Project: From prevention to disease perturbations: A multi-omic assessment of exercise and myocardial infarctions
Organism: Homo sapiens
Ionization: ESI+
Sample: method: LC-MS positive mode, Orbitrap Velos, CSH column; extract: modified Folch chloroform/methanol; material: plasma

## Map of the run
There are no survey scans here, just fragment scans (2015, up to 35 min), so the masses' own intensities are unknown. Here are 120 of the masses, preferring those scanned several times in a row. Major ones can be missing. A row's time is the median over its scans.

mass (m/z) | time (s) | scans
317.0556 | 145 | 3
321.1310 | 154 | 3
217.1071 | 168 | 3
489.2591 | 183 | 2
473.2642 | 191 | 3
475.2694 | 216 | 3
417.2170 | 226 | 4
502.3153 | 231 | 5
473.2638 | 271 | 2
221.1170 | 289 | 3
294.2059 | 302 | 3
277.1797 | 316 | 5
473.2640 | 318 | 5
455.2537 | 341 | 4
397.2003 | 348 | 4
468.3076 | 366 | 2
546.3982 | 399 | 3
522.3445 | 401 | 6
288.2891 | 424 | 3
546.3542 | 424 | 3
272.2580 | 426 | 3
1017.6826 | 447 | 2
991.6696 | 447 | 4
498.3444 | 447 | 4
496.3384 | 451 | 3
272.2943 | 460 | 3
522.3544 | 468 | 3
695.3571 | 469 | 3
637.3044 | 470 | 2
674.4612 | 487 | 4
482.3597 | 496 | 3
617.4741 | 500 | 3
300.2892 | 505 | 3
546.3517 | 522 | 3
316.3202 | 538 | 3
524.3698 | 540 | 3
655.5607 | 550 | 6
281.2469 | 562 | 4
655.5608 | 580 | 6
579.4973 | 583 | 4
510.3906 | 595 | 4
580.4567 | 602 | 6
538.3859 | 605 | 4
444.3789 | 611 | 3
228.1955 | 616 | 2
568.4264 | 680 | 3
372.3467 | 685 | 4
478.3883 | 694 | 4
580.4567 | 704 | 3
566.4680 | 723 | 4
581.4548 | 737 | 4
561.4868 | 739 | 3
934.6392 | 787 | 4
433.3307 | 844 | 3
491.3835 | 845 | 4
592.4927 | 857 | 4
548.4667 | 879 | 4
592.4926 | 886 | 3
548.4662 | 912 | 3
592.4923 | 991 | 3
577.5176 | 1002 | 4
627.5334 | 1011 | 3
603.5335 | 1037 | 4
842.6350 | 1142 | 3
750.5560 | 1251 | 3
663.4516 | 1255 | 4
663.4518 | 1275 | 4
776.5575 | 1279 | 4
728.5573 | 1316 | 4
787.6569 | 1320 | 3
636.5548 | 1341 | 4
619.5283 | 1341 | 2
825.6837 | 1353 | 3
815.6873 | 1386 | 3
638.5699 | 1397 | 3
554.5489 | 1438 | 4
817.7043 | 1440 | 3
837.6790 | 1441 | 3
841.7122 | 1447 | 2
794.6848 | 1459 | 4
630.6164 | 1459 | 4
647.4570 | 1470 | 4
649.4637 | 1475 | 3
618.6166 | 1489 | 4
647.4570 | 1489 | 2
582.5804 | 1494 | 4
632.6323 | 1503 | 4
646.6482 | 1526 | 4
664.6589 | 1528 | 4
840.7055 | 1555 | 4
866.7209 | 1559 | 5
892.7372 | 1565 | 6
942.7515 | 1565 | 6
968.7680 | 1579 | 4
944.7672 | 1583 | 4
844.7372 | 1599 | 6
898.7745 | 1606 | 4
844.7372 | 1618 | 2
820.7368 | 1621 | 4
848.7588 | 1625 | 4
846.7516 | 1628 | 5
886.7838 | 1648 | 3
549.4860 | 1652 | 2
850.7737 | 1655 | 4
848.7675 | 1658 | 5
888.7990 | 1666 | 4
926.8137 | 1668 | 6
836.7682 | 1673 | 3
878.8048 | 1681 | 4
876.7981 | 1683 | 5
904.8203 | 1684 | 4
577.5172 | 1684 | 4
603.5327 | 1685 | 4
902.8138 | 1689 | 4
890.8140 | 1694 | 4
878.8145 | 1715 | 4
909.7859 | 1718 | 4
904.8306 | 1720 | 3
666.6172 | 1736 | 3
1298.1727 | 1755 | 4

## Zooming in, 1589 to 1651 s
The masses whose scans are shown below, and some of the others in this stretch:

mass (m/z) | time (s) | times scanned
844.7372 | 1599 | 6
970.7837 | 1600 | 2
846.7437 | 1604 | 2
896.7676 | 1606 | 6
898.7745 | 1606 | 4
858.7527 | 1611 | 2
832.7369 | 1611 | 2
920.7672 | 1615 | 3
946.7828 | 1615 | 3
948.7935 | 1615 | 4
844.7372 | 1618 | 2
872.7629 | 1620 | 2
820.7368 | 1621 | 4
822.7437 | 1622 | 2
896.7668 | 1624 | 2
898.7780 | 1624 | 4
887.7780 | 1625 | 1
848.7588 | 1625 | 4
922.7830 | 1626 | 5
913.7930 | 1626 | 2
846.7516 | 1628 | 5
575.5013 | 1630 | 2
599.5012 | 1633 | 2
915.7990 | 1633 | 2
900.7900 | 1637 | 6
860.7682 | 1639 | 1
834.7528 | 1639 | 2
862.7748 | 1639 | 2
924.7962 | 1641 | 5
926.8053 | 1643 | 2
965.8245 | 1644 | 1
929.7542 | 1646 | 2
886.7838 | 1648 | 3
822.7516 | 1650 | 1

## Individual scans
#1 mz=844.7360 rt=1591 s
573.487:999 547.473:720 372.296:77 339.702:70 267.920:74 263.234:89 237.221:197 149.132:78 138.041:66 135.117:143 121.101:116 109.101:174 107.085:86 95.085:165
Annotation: [M+NH4]+ of TG 50:4, C53H94O6 (rule-based lipid annotation).
Fragment ions:
573.487 = C37H65O4+
547.473 = C35H63O4+
237.221 = C16H29O+
149.132 = C11H17+
135.117 = C10H15+
121.101 = C9H13+
109.101 = C8H13+
107.085 = C8H11+
95.085 = C7H11+

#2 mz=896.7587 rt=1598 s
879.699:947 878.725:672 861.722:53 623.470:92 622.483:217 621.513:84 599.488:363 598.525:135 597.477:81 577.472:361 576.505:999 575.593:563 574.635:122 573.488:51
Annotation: The ion is C57H100NO6+. The selected precursor is its M+2 isotope peak.

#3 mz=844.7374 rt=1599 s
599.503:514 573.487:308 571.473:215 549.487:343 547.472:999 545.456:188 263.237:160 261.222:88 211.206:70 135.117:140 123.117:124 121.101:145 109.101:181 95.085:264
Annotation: Lipid: TG 50:4 (C53H94O6, [M+NH4]+). Sum composition; the individual chains are not resolved.
Fragment ions:
599.503 = C39H67O4+
573.487 = C37H65O4+
571.473 = C37H63O4+
549.487 = C35H65O4+
547.472 = C35H63O4+
545.456 = C35H61O4+
263.237 = C18H31O+
261.222 = C18H29O+
211.206 = C14H27O+
135.117 = C10H15+
123.117 = C9H15+
121.101 = C9H13+
109.101 = C8H13+
95.085 = C7H11+

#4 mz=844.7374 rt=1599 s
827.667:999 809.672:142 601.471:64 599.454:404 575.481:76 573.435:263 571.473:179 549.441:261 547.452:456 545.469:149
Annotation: Ion formula probably C53H98NO6+. This scan alone may not settle the call. Much of the strong signal is not assigned to this ion.

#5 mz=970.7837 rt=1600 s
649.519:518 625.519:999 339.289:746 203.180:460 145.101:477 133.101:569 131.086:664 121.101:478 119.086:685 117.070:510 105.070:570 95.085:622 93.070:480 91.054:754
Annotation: triacylglycerol; TG 60:11; C63H100O6; [M+NH4]+.
Fragment ions:
649.519 = C43H69O4+
625.519 = C41H69O4+
339.289 = C21H39O3+
203.180 = C15H23+
145.101 = C11H13+
133.101 = C10H13+
131.086 = C10H11+
121.101 = C9H13+
119.086 = C9H11+
117.070 = C9H9+
105.070 = C8H9+
95.085 = C7H11+
93.070 = C7H9+
91.054 = C7H7+

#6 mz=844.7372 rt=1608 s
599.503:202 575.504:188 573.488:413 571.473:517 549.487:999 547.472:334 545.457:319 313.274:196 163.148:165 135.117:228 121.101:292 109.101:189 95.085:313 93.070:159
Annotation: triacylglycerol; TG 50:4; C53H94O6; [M+NH4]+.
Fragment ions:
599.503 = C39H67O4+
575.504 = C37H67O4+
573.488 = C37H65O4+
571.473 = C37H63O4+
549.487 = C35H65O4+
547.472 = C35H63O4+
545.457 = C35H61O4+
313.274 = C19H37O3+
163.148 = C12H19+
135.117 = C10H15+
121.101 = C9H13+
109.101 = C8H13+
95.085 = C7H11+
93.070 = C7H9+

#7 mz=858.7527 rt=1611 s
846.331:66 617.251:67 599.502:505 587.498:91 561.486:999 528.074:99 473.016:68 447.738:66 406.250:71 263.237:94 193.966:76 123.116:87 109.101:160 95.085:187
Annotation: triacylglycerol; TG 51:4; C54H96O6; [M+NH4]+.
Fragment ions:
599.502 = C39H67O4+
561.486 = C36H65O4+
263.237 = C18H31O+
109.101 = C8H13+
95.085 = C7H11+

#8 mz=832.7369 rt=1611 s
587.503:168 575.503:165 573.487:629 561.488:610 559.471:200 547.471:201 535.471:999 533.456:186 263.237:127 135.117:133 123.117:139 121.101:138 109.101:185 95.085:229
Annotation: Lipid: TG 49:3 (C52H94O6, [M+NH4]+). Only the total of carbons and double bonds is known.
Fragment ions:
587.503 = C38H67O4+
575.503 = C37H67O4+
573.487 = C37H65O4+
561.488 = C36H65O4+
559.471 = C36H63O4+
547.471 = C35H63O4+
535.471 = C34H63O4+
533.456 = C34H61O4+
263.237 = C18H31O+
135.117 = C10H15+
123.117 = C9H15+
121.101 = C9H13+
109.101 = C8H13+
95.085 = C7H11+

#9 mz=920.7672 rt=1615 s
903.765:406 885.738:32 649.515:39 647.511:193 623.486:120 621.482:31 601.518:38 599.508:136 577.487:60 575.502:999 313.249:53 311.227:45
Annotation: The ion is C59H102NO6+. Class: Glycerolipids.
Fragment ions:
903.765 = C59H101NO5+•
647.511 = C39H69NO6+•
599.508 = C42H65NO+•
575.502 = C37H67O4+

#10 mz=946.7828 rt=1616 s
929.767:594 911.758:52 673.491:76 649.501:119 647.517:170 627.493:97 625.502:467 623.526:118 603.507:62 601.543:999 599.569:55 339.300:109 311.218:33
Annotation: Ion formula probably C61H104NO6+.

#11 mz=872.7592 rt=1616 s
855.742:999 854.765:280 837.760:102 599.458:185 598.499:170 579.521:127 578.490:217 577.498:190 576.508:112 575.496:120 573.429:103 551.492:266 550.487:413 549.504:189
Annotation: Ion formula probably C55H100NO6+. The selected precursor is its M+2 isotope peak.

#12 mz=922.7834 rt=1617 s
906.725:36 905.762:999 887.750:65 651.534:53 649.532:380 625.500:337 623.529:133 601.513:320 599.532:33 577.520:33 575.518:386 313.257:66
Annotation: Ion formula probably C59H104NO6+.
Fragment ions:
905.762 = C59H101O6+ loss of NH3
887.750 = C59H99O5+ loss of H2O + NH3
623.529 = C41H69NO3+•
575.518 = C41H67O+

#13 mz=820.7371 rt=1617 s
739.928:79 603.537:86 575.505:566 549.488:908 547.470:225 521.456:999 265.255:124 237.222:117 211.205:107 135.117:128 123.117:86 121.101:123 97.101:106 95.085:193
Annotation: triacylglycerol; TG 48:2; C51H94O6; [M+NH4]+. Sum composition; the individual chains are not resolved.
Fragment ions:
603.537 = C39H71O4+
575.505 = C37H67O4+
549.488 = C35H65O4+
547.470 = C35H63O4+
521.456 = C33H61O4+
237.222 = C16H29O+
211.205 = C14H27O+
135.117 = C10H15+
123.117 = C9H15+
121.101 = C9H13+
97.101 = C7H13+
95.085 = C7H11+

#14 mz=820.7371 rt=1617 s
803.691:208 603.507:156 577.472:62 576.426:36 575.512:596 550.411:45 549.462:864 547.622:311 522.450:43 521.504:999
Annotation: Ion formula probably C51H98NO6+.

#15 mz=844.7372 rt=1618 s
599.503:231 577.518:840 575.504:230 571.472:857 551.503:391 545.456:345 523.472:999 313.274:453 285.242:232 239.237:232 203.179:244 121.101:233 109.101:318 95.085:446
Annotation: Level 3: TG 50:4 | C53H94O6 | [M+NH4]+. Sum composition; the individual chains are not resolved.
Fragment ions:
599.503 = C39H67O4+
577.518 = C37H69O4+
575.504 = C37H67O4+
571.472 = C37H63O4+
551.503 = C35H67O4+
545.456 = C35H61O4+
523.472 = C33H63O4+
313.274 = C19H37O3+
285.242 = C17H33O3+
239.237 = C16H31O+
203.179 = C15H23+
121.101 = C9H13+
109.101 = C8H13+
95.085 = C7H11+

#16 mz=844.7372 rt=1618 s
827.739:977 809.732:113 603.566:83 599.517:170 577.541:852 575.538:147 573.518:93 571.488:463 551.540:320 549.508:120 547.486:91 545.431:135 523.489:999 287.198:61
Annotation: Ion formula probably C53H98NO6+.
Fragment ions:
575.538 = C38H71O3+
551.540 = C36H71O3+
523.489 = C37H63O+

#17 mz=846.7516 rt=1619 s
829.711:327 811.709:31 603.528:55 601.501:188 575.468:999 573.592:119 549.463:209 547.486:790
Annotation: Ion formula probably C53H100NO6+.

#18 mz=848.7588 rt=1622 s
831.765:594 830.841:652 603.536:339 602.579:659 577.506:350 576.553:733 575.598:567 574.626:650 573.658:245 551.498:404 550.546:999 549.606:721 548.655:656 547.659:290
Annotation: Ion formula probably C53H100NO6+. The selected precursor is its M+2 isotope peak.

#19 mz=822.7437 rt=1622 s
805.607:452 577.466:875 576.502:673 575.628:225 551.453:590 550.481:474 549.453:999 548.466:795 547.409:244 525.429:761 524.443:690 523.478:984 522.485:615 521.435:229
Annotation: The ion is C51H98NO6+. The selected precursor is its M+2 isotope peak.

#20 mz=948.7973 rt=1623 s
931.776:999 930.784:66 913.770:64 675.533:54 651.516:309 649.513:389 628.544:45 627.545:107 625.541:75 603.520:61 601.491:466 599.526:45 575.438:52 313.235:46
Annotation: Ion C61H106NO6+, likely [M+NH4]+ of C61H102O6; structure open.

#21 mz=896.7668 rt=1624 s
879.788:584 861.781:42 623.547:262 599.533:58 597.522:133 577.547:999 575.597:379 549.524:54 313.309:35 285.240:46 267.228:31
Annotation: Ion formula probably C57H102NO6+.

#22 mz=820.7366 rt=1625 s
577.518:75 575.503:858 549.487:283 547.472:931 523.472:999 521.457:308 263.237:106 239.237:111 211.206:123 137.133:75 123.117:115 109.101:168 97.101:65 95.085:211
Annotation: [M+NH4]+ of TG 48:2, C51H94O6 (rule-based lipid annotation).
Fragment ions:
577.518 = C37H69O4+
575.503 = C37H67O4+
549.487 = C35H65O4+
547.472 = C35H63O4+
523.472 = C33H63O4+
521.457 = C33H61O4+
263.237 = C18H31O+
239.237 = C16H31O+
211.206 = C14H27O+
137.133 = C10H17+
123.117 = C9H15+
109.101 = C8H13+
97.101 = C7H13+
95.085 = C7H11+

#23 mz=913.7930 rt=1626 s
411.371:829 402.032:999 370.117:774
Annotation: Ion formula probably C57H105N2O6+. This ion alone may not settle the call.

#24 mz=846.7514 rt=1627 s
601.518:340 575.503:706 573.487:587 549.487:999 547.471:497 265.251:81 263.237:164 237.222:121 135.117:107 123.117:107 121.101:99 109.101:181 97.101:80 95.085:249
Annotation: Level 3: TG 50:3 | C53H96O6 | [M+NH4]+. Only the total of carbons and double bonds is known.
Fragment ions:
601.518 = C39H69O4+
575.503 = C37H67O4+
573.487 = C37H65O4+
549.487 = C35H65O4+
547.471 = C35H63O4+
265.251 = C18H33O+
263.237 = C18H31O+
237.222 = C16H29O+
135.117 = C10H15+
123.117 = C9H15+
121.101 = C9H13+
109.101 = C8H13+
97.101 = C7H13+
95.085 = C7H11+

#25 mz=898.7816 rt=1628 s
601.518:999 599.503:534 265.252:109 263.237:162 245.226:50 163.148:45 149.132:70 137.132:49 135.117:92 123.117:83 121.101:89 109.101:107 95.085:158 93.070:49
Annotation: Level 3: TG 54:5 | C57H100O6 | [M+NH4]+. Only the total of carbons and double bonds is known.
Fragment ions:
601.518 = C39H69O4+
599.503 = C39H67O4+
265.252 = C18H33O+
263.237 = C18H31O+
245.226 = C18H29+
163.148 = C12H19+
149.132 = C11H17+
137.132 = C10H17+
135.117 = C10H15+
123.117 = C9H15+
121.101 = C9H13+
109.101 = C8H13+
95.085 = C7H11+
93.070 = C7H9+

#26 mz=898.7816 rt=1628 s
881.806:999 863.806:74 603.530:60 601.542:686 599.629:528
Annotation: Ion formula probably C57H104NO6+. This scan alone may not settle the call.

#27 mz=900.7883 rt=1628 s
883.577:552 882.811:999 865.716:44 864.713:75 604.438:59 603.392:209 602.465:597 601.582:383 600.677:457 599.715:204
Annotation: Ion formula probably C57H104NO6+. The selected precursor is its M+2 isotope peak.

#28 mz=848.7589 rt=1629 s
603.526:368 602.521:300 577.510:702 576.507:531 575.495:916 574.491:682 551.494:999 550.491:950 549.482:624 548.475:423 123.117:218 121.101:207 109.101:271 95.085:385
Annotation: Ion formula probably C53H100NO6+. The selected precursor is its M+2 isotope peak.

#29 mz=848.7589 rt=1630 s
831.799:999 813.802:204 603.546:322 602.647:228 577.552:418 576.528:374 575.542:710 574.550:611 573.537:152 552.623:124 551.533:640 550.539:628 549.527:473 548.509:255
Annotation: Ion formula probably C53H100NO6+. The selected precursor is its M+2 isotope peak.

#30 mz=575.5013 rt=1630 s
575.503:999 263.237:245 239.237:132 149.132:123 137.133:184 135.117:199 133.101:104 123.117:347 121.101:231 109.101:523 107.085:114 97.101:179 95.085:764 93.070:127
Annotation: The ion is C37H67O4+. Class: Glycerolipids.
Fragment ions:
575.503 = C37H67O4+ (precursor)
263.237 = C18H31O+
239.237 = C16H31O+
149.132 = C11H17+
137.133 = C10H17+
135.117 = C10H15+
133.101 = C10H13+
123.117 = C9H15+
121.101 = C9H13+
109.101 = C8H13+
107.085 = C8H11+
97.101 = C7H13+
95.085 = C7H11+
93.070 = C7H9+

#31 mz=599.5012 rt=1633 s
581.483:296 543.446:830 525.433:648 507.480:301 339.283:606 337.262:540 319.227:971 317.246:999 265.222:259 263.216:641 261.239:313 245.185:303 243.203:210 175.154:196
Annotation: Ion formula probably C39H67O4+. Much of the strong signal is not assigned to this ion.

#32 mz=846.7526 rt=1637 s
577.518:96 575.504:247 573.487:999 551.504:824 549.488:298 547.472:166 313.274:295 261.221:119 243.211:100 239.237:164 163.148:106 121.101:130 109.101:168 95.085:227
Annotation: Lipid: TG 50:3 (C53H96O6, [M+NH4]+).
Fragment ions:
577.518 = C37H69O4+
575.504 = C37H67O4+
573.487 = C37H65O4+
551.504 = C35H67O4+
549.488 = C35H65O4+
547.472 = C35H63O4+
313.274 = C19H37O3+
261.221 = C18H29O+
243.211 = C18H27+
239.237 = C16H31O+
163.148 = C12H19+
121.101 = C9H13+
109.101 = C8H13+
95.085 = C7H11+

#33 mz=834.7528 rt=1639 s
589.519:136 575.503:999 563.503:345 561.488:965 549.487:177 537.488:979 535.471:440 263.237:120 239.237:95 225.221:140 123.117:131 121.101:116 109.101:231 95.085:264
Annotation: Lipid: TG 49:2 (C52H96O6, [M+NH4]+). Only the total of carbons and double bonds is known.
Fragment ions:
589.519 = C38H69O4+
575.503 = C37H67O4+
563.503 = C36H67O4+
561.488 = C36H65O4+
549.487 = C35H65O4+
537.488 = C34H65O4+
535.471 = C34H63O4+
263.237 = C18H31O+
239.237 = C16H31O+
225.221 = C15H29O+
123.117 = C9H15+
121.101 = C9H13+
109.101 = C8H13+
95.085 = C7H11+

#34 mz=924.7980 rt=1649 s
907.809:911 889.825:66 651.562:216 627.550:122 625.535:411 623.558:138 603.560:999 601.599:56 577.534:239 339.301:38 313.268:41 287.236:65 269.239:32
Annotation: The ion is C59H106NO6+. This scan alone may not settle the call.

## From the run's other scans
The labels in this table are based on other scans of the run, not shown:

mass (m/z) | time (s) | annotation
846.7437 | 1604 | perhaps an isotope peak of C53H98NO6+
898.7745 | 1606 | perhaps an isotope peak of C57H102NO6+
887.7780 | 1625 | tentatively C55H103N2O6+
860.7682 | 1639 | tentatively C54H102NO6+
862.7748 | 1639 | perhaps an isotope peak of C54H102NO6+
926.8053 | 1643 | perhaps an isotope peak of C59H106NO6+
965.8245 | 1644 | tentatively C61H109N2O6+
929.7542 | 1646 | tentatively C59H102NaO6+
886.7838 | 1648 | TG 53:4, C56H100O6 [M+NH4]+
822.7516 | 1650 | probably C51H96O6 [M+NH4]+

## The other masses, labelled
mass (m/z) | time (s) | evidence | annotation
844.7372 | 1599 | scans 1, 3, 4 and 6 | TG 50:4, C53H94O6 [M+NH4]+
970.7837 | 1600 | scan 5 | TG 60:11, C63H100O6 [M+NH4]+
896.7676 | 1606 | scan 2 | perhaps an isotope peak of C57H100NO6+
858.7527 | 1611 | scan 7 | TG 51:4, C54H96O6 [M+NH4]+
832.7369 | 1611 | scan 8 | TG 49:3, C52H94O6 [M+NH4]+
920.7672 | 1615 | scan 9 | C59H102NO6+
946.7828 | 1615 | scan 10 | tentatively C61H104NO6+
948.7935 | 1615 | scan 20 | probably C61H102O6 [M+NH4]+
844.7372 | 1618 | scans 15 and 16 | TG 50:4, C53H94O6 [M+NH4]+
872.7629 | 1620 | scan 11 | perhaps an isotope peak of C55H100NO6+
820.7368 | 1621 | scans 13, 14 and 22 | TG 48:2, C51H94O6 [M+NH4]+
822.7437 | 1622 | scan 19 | perhaps an isotope peak of C51H98NO6+
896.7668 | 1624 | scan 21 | tentatively C57H102NO6+
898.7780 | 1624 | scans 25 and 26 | TG 54:5, C57H100O6 [M+NH4]+
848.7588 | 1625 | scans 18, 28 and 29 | perhaps an isotope peak of C53H100NO6+
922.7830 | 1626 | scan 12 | tentatively C59H104NO6+
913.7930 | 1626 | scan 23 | tentatively C57H105N2O6+
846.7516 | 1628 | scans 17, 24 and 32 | TG 50:3, C53H96O6 [M+NH4]+
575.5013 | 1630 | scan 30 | C37H67O4+
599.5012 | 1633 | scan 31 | tentatively C39H67O4+ (the spectrum may be mixed)
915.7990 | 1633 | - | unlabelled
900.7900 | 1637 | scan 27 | perhaps an isotope peak of C57H104NO6+
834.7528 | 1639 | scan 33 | TG 49:2, C52H96O6 [M+NH4]+
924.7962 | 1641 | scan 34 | probably C59H106NO6+